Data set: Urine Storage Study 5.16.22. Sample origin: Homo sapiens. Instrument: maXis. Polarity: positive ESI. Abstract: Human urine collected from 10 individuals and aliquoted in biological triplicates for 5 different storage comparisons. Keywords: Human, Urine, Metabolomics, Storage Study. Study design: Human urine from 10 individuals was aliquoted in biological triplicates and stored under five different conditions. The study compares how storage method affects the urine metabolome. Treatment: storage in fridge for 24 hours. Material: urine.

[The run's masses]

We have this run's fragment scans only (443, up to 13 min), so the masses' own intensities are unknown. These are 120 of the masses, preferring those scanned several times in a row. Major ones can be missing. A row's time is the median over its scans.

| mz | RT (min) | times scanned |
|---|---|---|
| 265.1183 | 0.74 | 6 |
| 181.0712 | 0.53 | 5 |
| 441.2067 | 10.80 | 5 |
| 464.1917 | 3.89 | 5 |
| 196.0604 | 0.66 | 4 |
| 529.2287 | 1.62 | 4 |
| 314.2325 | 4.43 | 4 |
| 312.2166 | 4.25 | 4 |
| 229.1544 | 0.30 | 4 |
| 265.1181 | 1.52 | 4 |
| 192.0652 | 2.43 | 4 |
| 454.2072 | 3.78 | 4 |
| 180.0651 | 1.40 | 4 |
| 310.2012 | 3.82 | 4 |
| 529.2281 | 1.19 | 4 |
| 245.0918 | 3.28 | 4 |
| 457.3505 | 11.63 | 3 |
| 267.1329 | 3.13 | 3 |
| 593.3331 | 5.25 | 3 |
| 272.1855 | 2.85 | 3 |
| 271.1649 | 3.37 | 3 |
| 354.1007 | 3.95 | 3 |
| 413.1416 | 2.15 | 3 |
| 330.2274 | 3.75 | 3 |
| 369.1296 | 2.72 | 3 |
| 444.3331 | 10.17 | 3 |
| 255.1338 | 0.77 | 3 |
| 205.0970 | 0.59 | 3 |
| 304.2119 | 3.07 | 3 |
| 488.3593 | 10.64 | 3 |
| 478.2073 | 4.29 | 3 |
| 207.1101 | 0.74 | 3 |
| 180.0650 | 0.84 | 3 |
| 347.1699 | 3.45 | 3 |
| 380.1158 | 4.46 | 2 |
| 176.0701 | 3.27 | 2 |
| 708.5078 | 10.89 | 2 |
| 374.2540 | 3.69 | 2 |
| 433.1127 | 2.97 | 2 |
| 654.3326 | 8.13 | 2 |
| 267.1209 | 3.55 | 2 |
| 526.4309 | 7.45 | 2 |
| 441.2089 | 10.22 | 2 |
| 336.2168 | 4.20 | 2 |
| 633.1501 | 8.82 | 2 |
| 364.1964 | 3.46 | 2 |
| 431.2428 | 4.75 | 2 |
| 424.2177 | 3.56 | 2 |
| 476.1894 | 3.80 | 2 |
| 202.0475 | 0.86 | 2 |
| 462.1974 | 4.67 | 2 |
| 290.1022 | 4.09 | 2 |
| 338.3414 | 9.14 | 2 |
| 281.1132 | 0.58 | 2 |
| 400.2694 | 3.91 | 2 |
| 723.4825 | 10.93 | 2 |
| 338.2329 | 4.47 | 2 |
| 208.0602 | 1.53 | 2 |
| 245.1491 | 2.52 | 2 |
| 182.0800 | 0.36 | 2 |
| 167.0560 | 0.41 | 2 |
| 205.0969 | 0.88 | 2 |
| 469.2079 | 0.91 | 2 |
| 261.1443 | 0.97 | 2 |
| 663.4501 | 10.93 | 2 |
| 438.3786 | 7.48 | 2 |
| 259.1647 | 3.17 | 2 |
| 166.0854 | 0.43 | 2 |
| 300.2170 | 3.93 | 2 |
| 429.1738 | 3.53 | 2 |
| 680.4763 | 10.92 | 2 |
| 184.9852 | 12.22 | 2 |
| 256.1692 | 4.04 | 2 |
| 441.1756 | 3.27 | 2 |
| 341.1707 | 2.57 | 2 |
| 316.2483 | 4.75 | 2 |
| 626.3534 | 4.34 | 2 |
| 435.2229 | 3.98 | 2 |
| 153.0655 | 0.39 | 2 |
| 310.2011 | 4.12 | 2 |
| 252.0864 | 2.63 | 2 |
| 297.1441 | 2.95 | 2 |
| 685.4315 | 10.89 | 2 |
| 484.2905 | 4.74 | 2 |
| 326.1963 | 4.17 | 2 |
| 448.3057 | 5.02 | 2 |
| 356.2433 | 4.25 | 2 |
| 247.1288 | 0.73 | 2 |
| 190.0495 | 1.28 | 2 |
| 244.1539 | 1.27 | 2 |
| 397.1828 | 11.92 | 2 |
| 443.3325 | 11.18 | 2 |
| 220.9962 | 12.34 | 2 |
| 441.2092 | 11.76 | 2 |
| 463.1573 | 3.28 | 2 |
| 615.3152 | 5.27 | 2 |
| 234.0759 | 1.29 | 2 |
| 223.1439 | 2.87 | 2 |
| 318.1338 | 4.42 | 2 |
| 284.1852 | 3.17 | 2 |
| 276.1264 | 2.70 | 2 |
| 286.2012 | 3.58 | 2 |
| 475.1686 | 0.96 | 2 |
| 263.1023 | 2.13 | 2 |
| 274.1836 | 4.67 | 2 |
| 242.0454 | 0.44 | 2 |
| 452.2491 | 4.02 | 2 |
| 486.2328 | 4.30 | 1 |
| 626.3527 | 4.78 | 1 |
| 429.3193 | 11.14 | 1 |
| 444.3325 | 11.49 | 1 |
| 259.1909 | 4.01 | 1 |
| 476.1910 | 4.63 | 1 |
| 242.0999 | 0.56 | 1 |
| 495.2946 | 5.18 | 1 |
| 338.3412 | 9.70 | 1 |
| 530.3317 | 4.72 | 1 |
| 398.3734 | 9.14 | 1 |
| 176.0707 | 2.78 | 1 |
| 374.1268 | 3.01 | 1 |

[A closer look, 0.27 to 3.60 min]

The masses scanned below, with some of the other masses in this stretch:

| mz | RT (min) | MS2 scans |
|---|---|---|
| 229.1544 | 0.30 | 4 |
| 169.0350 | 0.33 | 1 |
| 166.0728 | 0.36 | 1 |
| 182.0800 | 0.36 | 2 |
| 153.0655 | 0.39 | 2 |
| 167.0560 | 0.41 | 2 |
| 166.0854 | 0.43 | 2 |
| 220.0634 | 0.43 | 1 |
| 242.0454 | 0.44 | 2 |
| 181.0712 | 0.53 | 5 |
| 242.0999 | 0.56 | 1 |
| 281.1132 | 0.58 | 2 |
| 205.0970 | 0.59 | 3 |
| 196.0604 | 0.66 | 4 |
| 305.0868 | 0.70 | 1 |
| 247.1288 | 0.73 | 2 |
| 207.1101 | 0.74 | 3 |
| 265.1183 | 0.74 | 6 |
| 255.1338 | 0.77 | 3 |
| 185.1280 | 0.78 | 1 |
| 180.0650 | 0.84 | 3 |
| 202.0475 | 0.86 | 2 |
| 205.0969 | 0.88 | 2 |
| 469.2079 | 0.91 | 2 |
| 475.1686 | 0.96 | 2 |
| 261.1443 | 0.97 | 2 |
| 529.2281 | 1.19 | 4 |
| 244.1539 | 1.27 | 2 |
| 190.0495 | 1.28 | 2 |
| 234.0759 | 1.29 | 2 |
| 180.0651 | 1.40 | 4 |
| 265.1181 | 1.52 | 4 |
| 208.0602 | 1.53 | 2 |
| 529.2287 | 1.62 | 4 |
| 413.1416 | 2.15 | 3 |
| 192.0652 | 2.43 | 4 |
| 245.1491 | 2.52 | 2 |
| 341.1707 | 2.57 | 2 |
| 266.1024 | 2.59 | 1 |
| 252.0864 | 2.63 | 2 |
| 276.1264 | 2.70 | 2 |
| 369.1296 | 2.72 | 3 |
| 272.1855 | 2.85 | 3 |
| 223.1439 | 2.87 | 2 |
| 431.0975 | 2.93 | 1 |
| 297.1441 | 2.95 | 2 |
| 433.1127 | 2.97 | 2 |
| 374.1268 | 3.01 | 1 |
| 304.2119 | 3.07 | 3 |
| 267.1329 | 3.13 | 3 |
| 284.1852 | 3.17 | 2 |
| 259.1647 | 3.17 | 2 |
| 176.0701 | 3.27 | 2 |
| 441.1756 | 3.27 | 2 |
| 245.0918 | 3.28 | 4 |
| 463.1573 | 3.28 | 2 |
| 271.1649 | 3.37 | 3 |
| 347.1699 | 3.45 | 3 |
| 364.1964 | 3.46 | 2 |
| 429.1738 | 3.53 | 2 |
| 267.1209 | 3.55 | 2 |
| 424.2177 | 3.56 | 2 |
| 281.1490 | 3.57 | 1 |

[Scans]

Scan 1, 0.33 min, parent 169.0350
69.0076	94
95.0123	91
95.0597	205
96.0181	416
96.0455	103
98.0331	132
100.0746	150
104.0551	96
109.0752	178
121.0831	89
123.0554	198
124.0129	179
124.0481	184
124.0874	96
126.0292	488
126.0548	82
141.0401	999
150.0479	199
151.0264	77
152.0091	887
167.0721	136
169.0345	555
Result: Tentatively Uric acid, O=c1[nH]c(=O)c2[nH]c(O)nc2[nH]1 (C5H4N4O3, [M+H]+). (p = 0.56).
Peaks: m/z 69.0076 C2HN2O+; m/z 96.0181 C3H2N3O+ (loss of C2H3NO2); m/z 124.0129 C4H2N3O2+ (loss of CH3NO); m/z 126.0292 C4H4N3O2+ (loss of HNCO); m/z 141.0401 C4H5N4O2+ (loss of CO); m/z 169.0345 C5H5N4O3+ (precursor)
Ranked candidates for C5H4N4O3 [M+H]+: Uric acid, O=c1[nH]c(=O)c2[nH]c(O)nc2[nH]1 (0.56); 2,4-dihydro-1H-pyrazolo[4,3-d]pyrimidine-3,5,7-trione, O=c1[nH]c(=O)c2[nH][nH]c(=O)c2[nH]1 (0.04); something else (0.40)

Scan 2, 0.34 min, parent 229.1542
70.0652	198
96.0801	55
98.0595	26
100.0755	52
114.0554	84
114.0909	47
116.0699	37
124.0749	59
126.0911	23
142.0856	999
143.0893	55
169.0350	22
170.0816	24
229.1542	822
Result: Tentatively Tmap, CC(C(=O)N1CCCC1C(=O)[O-])[N+](C)(C)C (C11H21N2O3, [M]+). (p = 0.68).
Peaks: m/z 70.0652 C4H8N+; m/z 96.0801 C6H10N+; m/z 100.0755 C5H10NO+; m/z 114.0554 C5H8NO2+; m/z 114.0909 C6H12NO+; m/z 124.0749 C7H10NO+; m/z 142.0856 C7H12NO2+ (loss of C4H9NO); m/z 229.1542 C11H21N2O3+ (precursor)
Ranked candidates: Tmap, CC(C(=O)N1CCCC1C(=O)[O-])[N+](C)(C)C as [M]+ (0.68); C[N+](C)(C)CCC(=O)N1CCCC1C(=O)O as [M]+ (in silico) (0.03); something else (0.29)

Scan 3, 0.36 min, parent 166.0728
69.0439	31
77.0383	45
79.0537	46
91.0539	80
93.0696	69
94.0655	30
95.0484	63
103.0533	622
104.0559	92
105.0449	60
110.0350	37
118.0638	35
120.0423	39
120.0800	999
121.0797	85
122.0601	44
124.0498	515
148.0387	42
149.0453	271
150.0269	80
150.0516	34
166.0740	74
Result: Tentative composition C6H8N5O+. This scan alone may not settle the call. Some main peaks are unassigned, so the spectrum may be mixed.

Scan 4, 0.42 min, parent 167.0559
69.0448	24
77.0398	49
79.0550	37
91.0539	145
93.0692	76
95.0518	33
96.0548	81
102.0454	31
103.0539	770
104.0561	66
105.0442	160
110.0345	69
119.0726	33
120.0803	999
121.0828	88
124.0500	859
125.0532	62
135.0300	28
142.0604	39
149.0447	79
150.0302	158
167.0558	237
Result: Ion C6H7N4O2+, likely [M+H]+ of C6H6N4O2; structure open. Some main peaks are unassigned, so the spectrum may be mixed.

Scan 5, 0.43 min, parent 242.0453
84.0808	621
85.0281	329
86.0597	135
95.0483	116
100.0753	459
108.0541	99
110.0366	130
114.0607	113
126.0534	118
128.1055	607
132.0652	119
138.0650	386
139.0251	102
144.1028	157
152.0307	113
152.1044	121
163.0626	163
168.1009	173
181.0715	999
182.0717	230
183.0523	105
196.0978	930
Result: Ion C8H13NNaO4S+, likely [M+Na]+ of C8H13NO4S; structure open. This ion alone may not settle the call. (p = 0.91).
Peaks: m/z 84.0808 C5H10N+; m/z 85.0281 C4H5O2+; m/z 86.0597 C4H8NO+; m/z 95.0483 C6H7O+; m/z 100.0753 C5H10NO+; m/z 110.0366 C6H6O2+•; m/z 132.0652 C5H10NO3+; m/z 139.0251 C6H5NO3+•; m/z 152.0307 C5H7NNaO3+ (loss of C3H6OS)

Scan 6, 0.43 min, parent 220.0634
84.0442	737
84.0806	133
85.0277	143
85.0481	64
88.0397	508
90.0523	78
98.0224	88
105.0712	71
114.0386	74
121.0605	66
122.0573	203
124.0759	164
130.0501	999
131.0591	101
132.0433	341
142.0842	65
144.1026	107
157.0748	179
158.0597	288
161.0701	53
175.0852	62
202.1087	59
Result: Comes out with scan 5, and together they fit one molecule, C8H13NO4S, as [M+Na]+ there and [M+H]+ here. So this ion is probably C8H14NO4S+.
Peaks: m/z 84.0442 C4H6NO+; m/z 84.0806 C5H10N+; m/z 85.0277 C4H5O2+; m/z 88.0397 C3H6NO2+; m/z 98.0224 C4H4NO2+; m/z 124.0759 C7H10NO+ (loss of CH4O3S); m/z 130.0501 C5H8NO3+ (loss of C3H6OS); m/z 132.0433 C8H6NO+; m/z 144.1026 C7H14NO2+ (loss of CO2S)

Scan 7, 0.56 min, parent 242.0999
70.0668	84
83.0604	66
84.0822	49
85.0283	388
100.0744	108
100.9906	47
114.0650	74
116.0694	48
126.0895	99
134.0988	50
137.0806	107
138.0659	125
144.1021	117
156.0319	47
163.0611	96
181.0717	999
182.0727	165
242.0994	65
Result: Composition C9H17NNaO5+; not identified further. This ion alone may not settle the call.

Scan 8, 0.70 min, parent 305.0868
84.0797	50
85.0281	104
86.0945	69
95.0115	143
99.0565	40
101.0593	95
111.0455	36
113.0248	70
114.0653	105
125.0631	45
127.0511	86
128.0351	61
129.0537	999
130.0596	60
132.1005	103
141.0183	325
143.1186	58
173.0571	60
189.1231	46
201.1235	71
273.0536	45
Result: Ion C12H17O9+, likely [M+H]+ of C12H16O9; structure open. This scan alone may not settle the call. (p = 0.70).
Peaks: m/z 85.0281 C4H5O2+; m/z 95.0115 C5H3O2+; m/z 101.0593 C5H9O2+; m/z 129.0537 C6H9O3+; m/z 141.0183 C6H5O4+

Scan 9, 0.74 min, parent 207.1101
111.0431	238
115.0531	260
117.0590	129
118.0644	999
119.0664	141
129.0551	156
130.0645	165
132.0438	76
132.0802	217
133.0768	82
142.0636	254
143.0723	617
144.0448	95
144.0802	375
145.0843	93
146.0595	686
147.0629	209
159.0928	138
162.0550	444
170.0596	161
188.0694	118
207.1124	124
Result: Composition C9H16N2NaO2+; not identified further. This ion alone may not settle the call. Some main peaks are unassigned, so the spectrum may be mixed.

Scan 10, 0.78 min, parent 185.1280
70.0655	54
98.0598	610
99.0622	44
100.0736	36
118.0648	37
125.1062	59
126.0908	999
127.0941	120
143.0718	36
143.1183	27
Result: [M+H]+ of C9H16N2O2, probably N-[3-(2-oxopyrrolidin-1-yl)propyl]acetamide, CC(=O)NCCCN1CCCC1=O. (p = 0.77). Likely class: Pyrrolidines.
Peaks: m/z 70.0655 C4H8N+ pyrrolinium (proline/pyrrolidine immonium); m/z 98.0598 C5H8NO+ (loss of C4H9NO); m/z 125.1062 C7H13N2+ (loss of C2H4O2); m/z 126.0908 C7H12NO+ (loss of C2H5NO)
Ranked candidates for C9H16N2O2 [M+H]+: N-[3-(2-oxopyrrolidin-1-yl)propyl]acetamide, CC(=O)NCCCN1CCCC1=O (0.77); something else (0.23)

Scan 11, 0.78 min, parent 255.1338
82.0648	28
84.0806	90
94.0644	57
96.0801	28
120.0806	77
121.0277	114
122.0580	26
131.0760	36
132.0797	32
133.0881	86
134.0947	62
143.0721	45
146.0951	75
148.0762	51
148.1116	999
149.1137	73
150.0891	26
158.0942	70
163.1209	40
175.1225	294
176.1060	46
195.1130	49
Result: Ion C12H19N2O4+, likely [M+H]+ of C12H18N2O4; structure open. (p = 0.89).
Peaks: m/z 84.0806 C5H10N+; m/z 94.0644 C6H8N+; m/z 120.0806 C8H10N+; m/z 121.0277 C7H5O2+; m/z 146.0951 C10H12N+; m/z 148.0762 C9H10NO+; m/z 148.1116 C10H14N+; m/z 175.1225 C11H15N2+ (loss of CH4O4); m/z 176.1060 C11H14NO+ (loss of CH5NO3); m/z 195.1130 C10H15N2O2+ (loss of C2H4O2)

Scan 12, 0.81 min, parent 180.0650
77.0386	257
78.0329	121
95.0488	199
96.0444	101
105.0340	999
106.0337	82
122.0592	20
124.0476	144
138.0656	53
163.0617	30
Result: [M+H]+ of C9H9NO3, probably Hippuric acid, O=C(O)CNC(=O)c1ccccc1. (p = 0.78). Likely class: Benzene and substituted derivatives.
Peaks: m/z 77.0386 C6H5+ phenyl; m/z 78.0329 C5H4N+; m/z 95.0488 C6H7O+ (loss of C3H3NO2); m/z 96.0444 C5H6NO+ (loss of C4H4O2); m/z 105.0340 C7H5O+ benzoyl
Ranked candidates for C9H9NO3 [M+H]+: Hippuric acid, O=C(O)CNC(=O)c1ccccc1 (0.78); something else (0.22)

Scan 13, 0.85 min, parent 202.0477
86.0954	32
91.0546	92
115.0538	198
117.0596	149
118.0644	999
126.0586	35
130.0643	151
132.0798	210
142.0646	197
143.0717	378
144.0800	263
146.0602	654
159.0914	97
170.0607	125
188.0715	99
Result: Elutes with scan 12, and together they fit one molecule, C9H9NO3, as [M+H]+ there and [M+Na]+ here. Going by this scan only: Low-mass fragments fit 142.0646 C10H8N+, 130.0643 C9H8N+, 118.0644 C8H8N+, 115.0538 C9H7+, 91.0546 C7H7+. Possible markers: 130.0643 (indole methylene).

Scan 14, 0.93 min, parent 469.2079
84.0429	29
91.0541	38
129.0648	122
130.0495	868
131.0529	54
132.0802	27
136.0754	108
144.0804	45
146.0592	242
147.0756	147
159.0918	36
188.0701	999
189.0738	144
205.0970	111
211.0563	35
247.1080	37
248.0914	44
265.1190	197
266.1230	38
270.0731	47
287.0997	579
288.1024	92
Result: Tentative composition C24H29N4O6+. This scan alone may not settle the call. (p = 0.73).
Peaks: m/z 129.0648 C5H9N2O2+; m/z 130.0495 C5H8NO3+; m/z 136.0754 C8H10NO+; m/z 144.0804 C10H10N+; m/z 146.0592 C9H8NO+; m/z 147.0756 C5H11N2O3+; m/z 188.0701 C11H10NO2+; m/z 205.0970 C11H13N2O2+; m/z 248.0914 C13H14NO4+; m/z 265.1190 C13H17N2O4+; m/z 270.0731 C10H12N3O6+; m/z 287.0997 C10H15N4O6+

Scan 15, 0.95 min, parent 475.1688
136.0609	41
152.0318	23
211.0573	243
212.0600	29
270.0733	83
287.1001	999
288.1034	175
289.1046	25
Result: Ranked ion formulas (unconfirmed): C21H28N2NaO9+, score 0.10.

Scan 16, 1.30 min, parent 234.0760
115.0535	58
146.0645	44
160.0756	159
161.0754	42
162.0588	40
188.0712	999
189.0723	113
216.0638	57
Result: Ion C12H12NO4+, likely [M+H]+ of C12H11NO4; structure open. (p = 0.96).
Peaks: m/z 115.0535 C9H7+; m/z 160.0756 C10H10NO+ (loss of C2H2O3); m/z 188.0712 C11H10NO2+ (loss of CH2O2); m/z 216.0638 C12H10NO3+ (loss of H2O)
Ranked candidates for C12H11NO4 [M+H]+: Cc1c(CC(=O)O)c(=O)oc2cc(N)ccc12 (0.11); 2-(2-hydroxy-1-methyl-4-oxoquinolin-3-yl)acetic acid, Cn1c(O)c(CC(=O)O)c(=O)c2ccccc21 (0.04); something else (0.85)

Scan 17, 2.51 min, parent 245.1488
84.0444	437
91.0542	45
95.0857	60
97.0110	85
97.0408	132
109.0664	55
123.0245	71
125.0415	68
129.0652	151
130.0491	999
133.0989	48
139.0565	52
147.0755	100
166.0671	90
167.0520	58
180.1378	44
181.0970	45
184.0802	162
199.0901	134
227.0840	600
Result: Likely hexanoylglutamine, CCCCCC(=O)NC(CCC(N)=O)C(=O)O or a close isomer (C11H20N2O4, [M+H]+). (p = 0.82).
Peaks: m/z 84.0444 C4H6NO+; m/z 91.0542 C7H7+; m/z 95.0857 C7H11+; m/z 129.0652 C5H9N2O2+; m/z 130.0491 C5H8NO3+; m/z 147.0755 C5H11N2O3+ (loss of C6H10O); m/z 181.0970 C9H13N2O2+
Ranked candidates for C11H20N2O4 [M+H]+: hexanoylglutamine, CCCCCC(=O)NC(CCC(N)=O)C(=O)O (0.42); isocaproylglutamine, CC(C)CCC(=O)NC(CCC(N)=O)C(=O)O (0.09); something else (0.49)

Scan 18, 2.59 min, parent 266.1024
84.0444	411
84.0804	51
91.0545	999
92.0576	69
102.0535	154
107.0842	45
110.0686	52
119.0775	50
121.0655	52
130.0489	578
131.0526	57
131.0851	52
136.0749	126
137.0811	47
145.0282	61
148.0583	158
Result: Level 3: C13H15NO5 | [M+H]+ | N-Phenylacetylglutamic acid or isomer | O=C(Cc1ccccc1)NC(CCC(=O)O)C(=O)O.
Peaks: m/z 84.0444 C4H6NO+; m/z 91.0545 C7H7+; m/z 130.0489 C5H8NO3+

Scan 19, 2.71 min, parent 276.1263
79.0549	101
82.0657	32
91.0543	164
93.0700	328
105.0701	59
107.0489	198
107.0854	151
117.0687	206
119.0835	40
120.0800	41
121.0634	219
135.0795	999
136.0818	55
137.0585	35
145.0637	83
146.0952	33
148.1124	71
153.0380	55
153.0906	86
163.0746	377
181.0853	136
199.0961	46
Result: Tentative composition C12H22NO4S+. (p = 0.66).
Peaks: m/z 79.0549 C6H7+; m/z 91.0543 C7H7+; m/z 93.0700 C7H9+; m/z 105.0701 C8H9+; m/z 107.0489 C7H7O+; m/z 107.0854 C8H11+; m/z 117.0687 C9H9+; m/z 121.0634 C8H9O+; m/z 135.0795 C9H11O+; m/z 145.0637 C10H9O+; m/z 153.0906 C9H13O2+; m/z 163.0746 C10H11O2+; m/z 181.0853 C10H13O3+; m/z 199.0961 C10H15O4+ (loss of C2H7NS)

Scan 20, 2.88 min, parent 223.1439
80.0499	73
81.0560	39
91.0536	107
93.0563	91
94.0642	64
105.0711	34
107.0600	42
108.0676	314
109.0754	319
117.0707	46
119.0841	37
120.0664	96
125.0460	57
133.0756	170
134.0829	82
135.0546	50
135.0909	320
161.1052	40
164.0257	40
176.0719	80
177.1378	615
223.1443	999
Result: Composition C12H19N2O2+; not identified further. (p = 1.00).
Peaks: m/z 80.0499 C5H6N+; m/z 91.0536 C7H7+; m/z 93.0563 C6H7N+•; m/z 94.0642 C6H8N+; m/z 107.0600 C6H7N2+; m/z 108.0676 C6H8N2+•; m/z 109.0754 C6H9N2+; m/z 119.0841 C9H11+; m/z 133.0756 C8H9N2+ (loss of C4H10O2); m/z 134.0829 C8H10N2+•; m/z 135.0546 C7H7N2O+ (loss of C5H12O); m/z 135.0909 C8H11N2+ (loss of C4H8O2); m/z 177.1378 C11H17N2+ (loss of CH2O2); m/z 223.1443 C12H19N2O2+ (precursor)

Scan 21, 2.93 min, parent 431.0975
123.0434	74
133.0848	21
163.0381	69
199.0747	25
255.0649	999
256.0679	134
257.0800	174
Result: Ion C21H19O10+, likely [M+H]+ of C21H18O10; structure open. (p = 0.91). Likely class: Isoflavonoids.
Peaks: m/z 123.0434 C7H7O2+; m/z 163.0381 C9H7O3+; m/z 255.0649 C15H11O4+; m/z 257.0800 C15H13O4+
Ranked candidates for C21H18O10 [M+H]+: daidzein-7-o-glucuronide, O=C(O)C1OC(Oc2ccc3c(=O)c(-c4ccc(O)cc4)coc3c2)C(O)C(O)C1O (0.45); Daidzein 4'-O-glucuronide, O=C(O)C1OC(Oc2ccc(-c3coc4cc(O)ccc4c3=O)cc2)C(O)C(O)C1O (0.05); something else (0.50)

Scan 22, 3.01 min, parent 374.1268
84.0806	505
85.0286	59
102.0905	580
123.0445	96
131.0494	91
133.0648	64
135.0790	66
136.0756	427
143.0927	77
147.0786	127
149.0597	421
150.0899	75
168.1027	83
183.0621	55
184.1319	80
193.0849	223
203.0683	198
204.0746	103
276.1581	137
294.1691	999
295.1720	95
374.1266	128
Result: Ion C16H24NO7S+, likely [M+H]+ of C16H23NO7S; structure open. (p = 0.90).
Peaks: m/z 84.0806 C5H10N+; m/z 85.0286 C4H5O2+; m/z 102.0905 C5H12NO+; m/z 123.0445 C7H7O2+; m/z 131.0494 C9H7O+; m/z 133.0648 C9H9O+; m/z 135.0790 C9H11O+; m/z 136.0756 C8H10NO+; m/z 149.0597 C9H9O2+; m/z 150.0899 C9H12NO+; m/z 184.1319 C10H18NO2+; m/z 193.0849 C11H13O3+; m/z 203.0683 C12H11O3+; m/z 276.1581 C16H22NO3+ (loss of H2O4S); m/z 294.1691 C16H24NO4+ (loss of SO3); m/z 374.1266 C16H24NO7S+ (precursor)
Ranked candidates for C16H23NO7S [M+H]+: O=C(CCCCc1ccc(O)c(OS(=O)(=O)O)c1)N1CCC(O)CC1 (0.46); O=C(CCCCc1ccc(O)c(OS(=O)(=O)O)c1)N1CCCC(O)C1 (in silico) (0.03); something else (0.51)

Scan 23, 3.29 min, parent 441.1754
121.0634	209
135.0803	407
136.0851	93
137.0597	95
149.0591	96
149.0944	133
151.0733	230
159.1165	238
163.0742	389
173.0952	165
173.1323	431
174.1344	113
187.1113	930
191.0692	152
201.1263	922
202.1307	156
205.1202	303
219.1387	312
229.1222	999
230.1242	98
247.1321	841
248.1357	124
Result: Ion C21H29O10+, likely [M+H]+ of C21H28O10; structure open. (p = 0.97).
Peaks: m/z 121.0634 C8H9O+; m/z 135.0803 C9H11O+; m/z 137.0597 C8H9O2+; m/z 149.0591 C9H9O2+; m/z 159.1165 C12H15+; m/z 163.0742 C10H11O2+; m/z 173.0952 C12H13O+; m/z 173.1323 C13H17+; m/z 187.1113 C13H15O+; m/z 191.0692 C11H11O3+; m/z 201.1263 C14H17O+; m/z 219.1387 C14H19O2+; m/z 229.1222 C15H17O2+; m/z 247.1321 C15H19O3+

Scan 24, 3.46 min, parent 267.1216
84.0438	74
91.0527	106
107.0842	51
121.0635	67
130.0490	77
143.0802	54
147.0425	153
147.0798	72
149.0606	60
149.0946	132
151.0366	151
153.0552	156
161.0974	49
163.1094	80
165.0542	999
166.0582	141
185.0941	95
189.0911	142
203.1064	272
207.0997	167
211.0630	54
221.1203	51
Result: Composition C14H19O5+; not identified further. (p = 0.98).
Peaks: m/z 107.0842 C8H11+; m/z 121.0635 C8H9O+; m/z 147.0798 C10H11O+; m/z 149.0946 C10H13O+; m/z 153.0552 C8H9O3+; m/z 165.0542 C9H9O3+; m/z 189.0911 C12H13O2+ (loss of C2H6O3); m/z 203.1064 C13H15O2+ (loss of CH2O2 + H2O); m/z 207.0997 C12H15O3+ (loss of C2H4O2)

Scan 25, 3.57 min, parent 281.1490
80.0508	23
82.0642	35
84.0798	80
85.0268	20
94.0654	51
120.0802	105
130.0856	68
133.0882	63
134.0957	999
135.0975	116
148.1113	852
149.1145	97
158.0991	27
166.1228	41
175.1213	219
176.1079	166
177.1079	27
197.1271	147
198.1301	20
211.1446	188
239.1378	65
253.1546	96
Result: Composition C14H21N2O4+; not identified further. (p = 0.98). Likely class: Carboxylic acids and derivatives.
Peaks: m/z 84.0798 C5H10N+; m/z 94.0654 C6H8N+; m/z 120.0802 C8H10N+; m/z 130.0856 C6H12NO2+; m/z 134.0957 C9H12N+; m/z 148.1113 C10H14N+; m/z 166.1228 C10H16NO+; m/z 175.1213 C11H15N2+; m/z 197.1271 C10H17N2O2+ (loss of C4H4O2); m/z 211.1446 C11H19N2O2+ (loss of C3H2O2); m/z 239.1378 C12H19N2O3+ (loss of C2H2O); m/z 253.1546 C13H21N2O3+ (loss of CO)
Ranked candidates for C14H20N2O4 [M+H]+: CC(=O)NC(CCCCn1c(C)ccc1C=O)C(=O)O (in silico) (0.14); CC(=O)NC1C=CC(CCC(NC(C)=O)C(=O)O)C=C1 (0.09); CC(=O)NC(CCCCn1cccc1C(C)=O)C(=O)O (in silico) (0.04); something else (0.73)

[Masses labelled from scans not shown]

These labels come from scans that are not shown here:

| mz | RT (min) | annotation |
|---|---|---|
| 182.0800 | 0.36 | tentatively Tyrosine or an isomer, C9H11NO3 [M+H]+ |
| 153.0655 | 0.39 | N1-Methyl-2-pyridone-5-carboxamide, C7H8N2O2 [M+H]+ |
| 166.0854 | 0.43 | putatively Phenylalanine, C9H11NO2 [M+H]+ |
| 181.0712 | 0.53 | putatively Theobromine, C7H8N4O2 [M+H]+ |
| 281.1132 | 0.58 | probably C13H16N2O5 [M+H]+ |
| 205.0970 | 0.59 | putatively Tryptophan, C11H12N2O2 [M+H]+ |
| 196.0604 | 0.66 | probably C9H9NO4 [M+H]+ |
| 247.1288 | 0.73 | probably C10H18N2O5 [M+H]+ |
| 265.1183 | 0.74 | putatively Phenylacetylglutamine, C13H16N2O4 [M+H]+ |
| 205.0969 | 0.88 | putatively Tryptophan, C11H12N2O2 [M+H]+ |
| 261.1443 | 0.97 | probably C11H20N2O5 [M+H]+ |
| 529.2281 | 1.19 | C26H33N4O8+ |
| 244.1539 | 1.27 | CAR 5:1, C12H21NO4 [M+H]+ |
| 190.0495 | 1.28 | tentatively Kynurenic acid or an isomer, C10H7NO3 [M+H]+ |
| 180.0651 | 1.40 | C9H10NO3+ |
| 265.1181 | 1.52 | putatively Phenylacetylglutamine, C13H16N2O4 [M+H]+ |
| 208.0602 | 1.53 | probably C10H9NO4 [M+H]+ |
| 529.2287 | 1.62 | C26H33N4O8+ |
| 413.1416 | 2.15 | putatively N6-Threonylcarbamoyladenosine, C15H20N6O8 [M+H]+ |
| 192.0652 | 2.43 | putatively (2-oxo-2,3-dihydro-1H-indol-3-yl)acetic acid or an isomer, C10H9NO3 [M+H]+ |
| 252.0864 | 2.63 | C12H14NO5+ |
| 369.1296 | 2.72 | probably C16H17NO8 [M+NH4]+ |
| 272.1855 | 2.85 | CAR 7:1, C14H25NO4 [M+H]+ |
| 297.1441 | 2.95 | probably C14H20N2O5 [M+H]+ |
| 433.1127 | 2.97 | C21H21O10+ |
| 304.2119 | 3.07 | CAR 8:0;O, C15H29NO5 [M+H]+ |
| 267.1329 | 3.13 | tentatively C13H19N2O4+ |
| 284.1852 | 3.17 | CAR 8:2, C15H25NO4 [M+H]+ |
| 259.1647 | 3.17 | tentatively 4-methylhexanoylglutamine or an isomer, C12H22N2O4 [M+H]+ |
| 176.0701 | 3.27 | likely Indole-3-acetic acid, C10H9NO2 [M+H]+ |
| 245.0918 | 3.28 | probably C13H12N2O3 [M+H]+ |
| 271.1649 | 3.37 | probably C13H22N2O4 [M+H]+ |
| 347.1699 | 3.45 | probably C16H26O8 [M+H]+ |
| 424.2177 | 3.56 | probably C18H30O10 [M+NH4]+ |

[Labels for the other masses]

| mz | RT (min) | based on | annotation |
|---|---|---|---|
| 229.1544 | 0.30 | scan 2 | tentatively Tmap, C11H21N2O3 [M]+ |
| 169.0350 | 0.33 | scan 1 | tentatively Uric acid, C5H4N4O3 [M+H]+ |
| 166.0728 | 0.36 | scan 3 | tentatively C6H8N5O+ (the spectrum may be mixed) |
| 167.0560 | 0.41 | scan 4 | probably C6H6N4O2 [M+H]+ (the spectrum may be mixed) |
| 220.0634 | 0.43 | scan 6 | probably C8H13NO4S [M+H]+ |
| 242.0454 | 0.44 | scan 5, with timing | probably [M+Na]+ of the molecule that gives 220.0634 (C8H13NO4S) |
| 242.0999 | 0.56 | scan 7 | probably C9H17NNaO5+ |
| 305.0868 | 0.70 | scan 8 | probably C12H16O9 [M+H]+ |
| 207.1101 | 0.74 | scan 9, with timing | probably [M+Na]+ of the molecule that gives 185.1280 (likely N-[3-(2-oxopyrrolidin-1-yl)propyl]acetamide) |
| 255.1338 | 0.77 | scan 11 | probably C12H18N2O4 [M+H]+ |
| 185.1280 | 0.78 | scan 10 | likely N-[3-(2-oxopyrrolidin-1-yl)propyl]acetamide, C9H16N2O2 [M+H]+ |
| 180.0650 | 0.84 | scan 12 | likely Hippuric acid, C9H9NO3 [M+H]+ |
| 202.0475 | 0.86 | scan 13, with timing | probably [M+Na]+ of the molecule that gives 180.0650 (likely Hippuric acid) |
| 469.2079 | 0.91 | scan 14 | tentatively C24H29N4O6+ |
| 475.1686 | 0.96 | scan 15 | unlabelled |
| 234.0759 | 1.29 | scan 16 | probably C12H11NO4 [M+H]+ |
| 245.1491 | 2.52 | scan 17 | likely hexanoylglutamine or an isomer, C11H20N2O4 [M+H]+ |
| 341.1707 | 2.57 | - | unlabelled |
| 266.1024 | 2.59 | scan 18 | tentatively N-Phenylacetylglutamic acid or an isomer, C13H15NO5 [M+H]+ |
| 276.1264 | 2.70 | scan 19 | tentatively C12H22NO4S+ |
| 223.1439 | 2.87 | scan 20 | C12H19N2O2+ |
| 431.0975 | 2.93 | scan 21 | probably C21H18O10 [M+H]+ |
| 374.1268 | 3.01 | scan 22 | probably C16H23NO7S [M+H]+ |
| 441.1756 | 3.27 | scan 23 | probably C21H28O10 [M+H]+ |
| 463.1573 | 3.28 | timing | probably [M+Na]+ of the molecule that gives 441.1756 (C21H28O10) |
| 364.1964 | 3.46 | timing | probably [M+NH4]+ of the molecule that gives 347.1699 (C16H26O8) |
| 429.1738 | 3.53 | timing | probably [M+Na]+ of the molecule that gives 424.2177 (C18H30O10) |
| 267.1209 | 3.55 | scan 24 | C14H19O5+ |
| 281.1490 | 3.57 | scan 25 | C14H21N2O4+ |

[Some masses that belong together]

- At 0.43 min, 2 masses probably come from one molecule, C8H13NO4S: 220.0634 [M+H]+ and 242.0454 [M+Na]+.
- At 0.78 min, 2 masses probably come from one molecule, likely N-[3-(2-oxopyrrolidin-1-yl)propyl]acetamide (C9H16N2O2): 185.1280 [M+H]+ and 207.1101 [M+Na]+.
- At 0.84 min, 2 masses probably come from one molecule, likely Hippuric acid (C9H9NO3): 180.0650 [M+H]+ and 202.0475 [M+Na]+.
- At 3.27 min, 2 masses probably come from one molecule, C21H28O10: 441.1756 [M+H]+ and 463.1573 [M+Na]+.
- At 3.45 min, 2 masses probably come from one molecule, C16H26O8: 347.1699 [M+H]+ and 364.1964 [M+NH4]+.
- At 3.56 min, 2 masses probably come from one molecule, C18H30O10: 424.2177 [M+NH4]+ and 429.1738 [M+Na]+.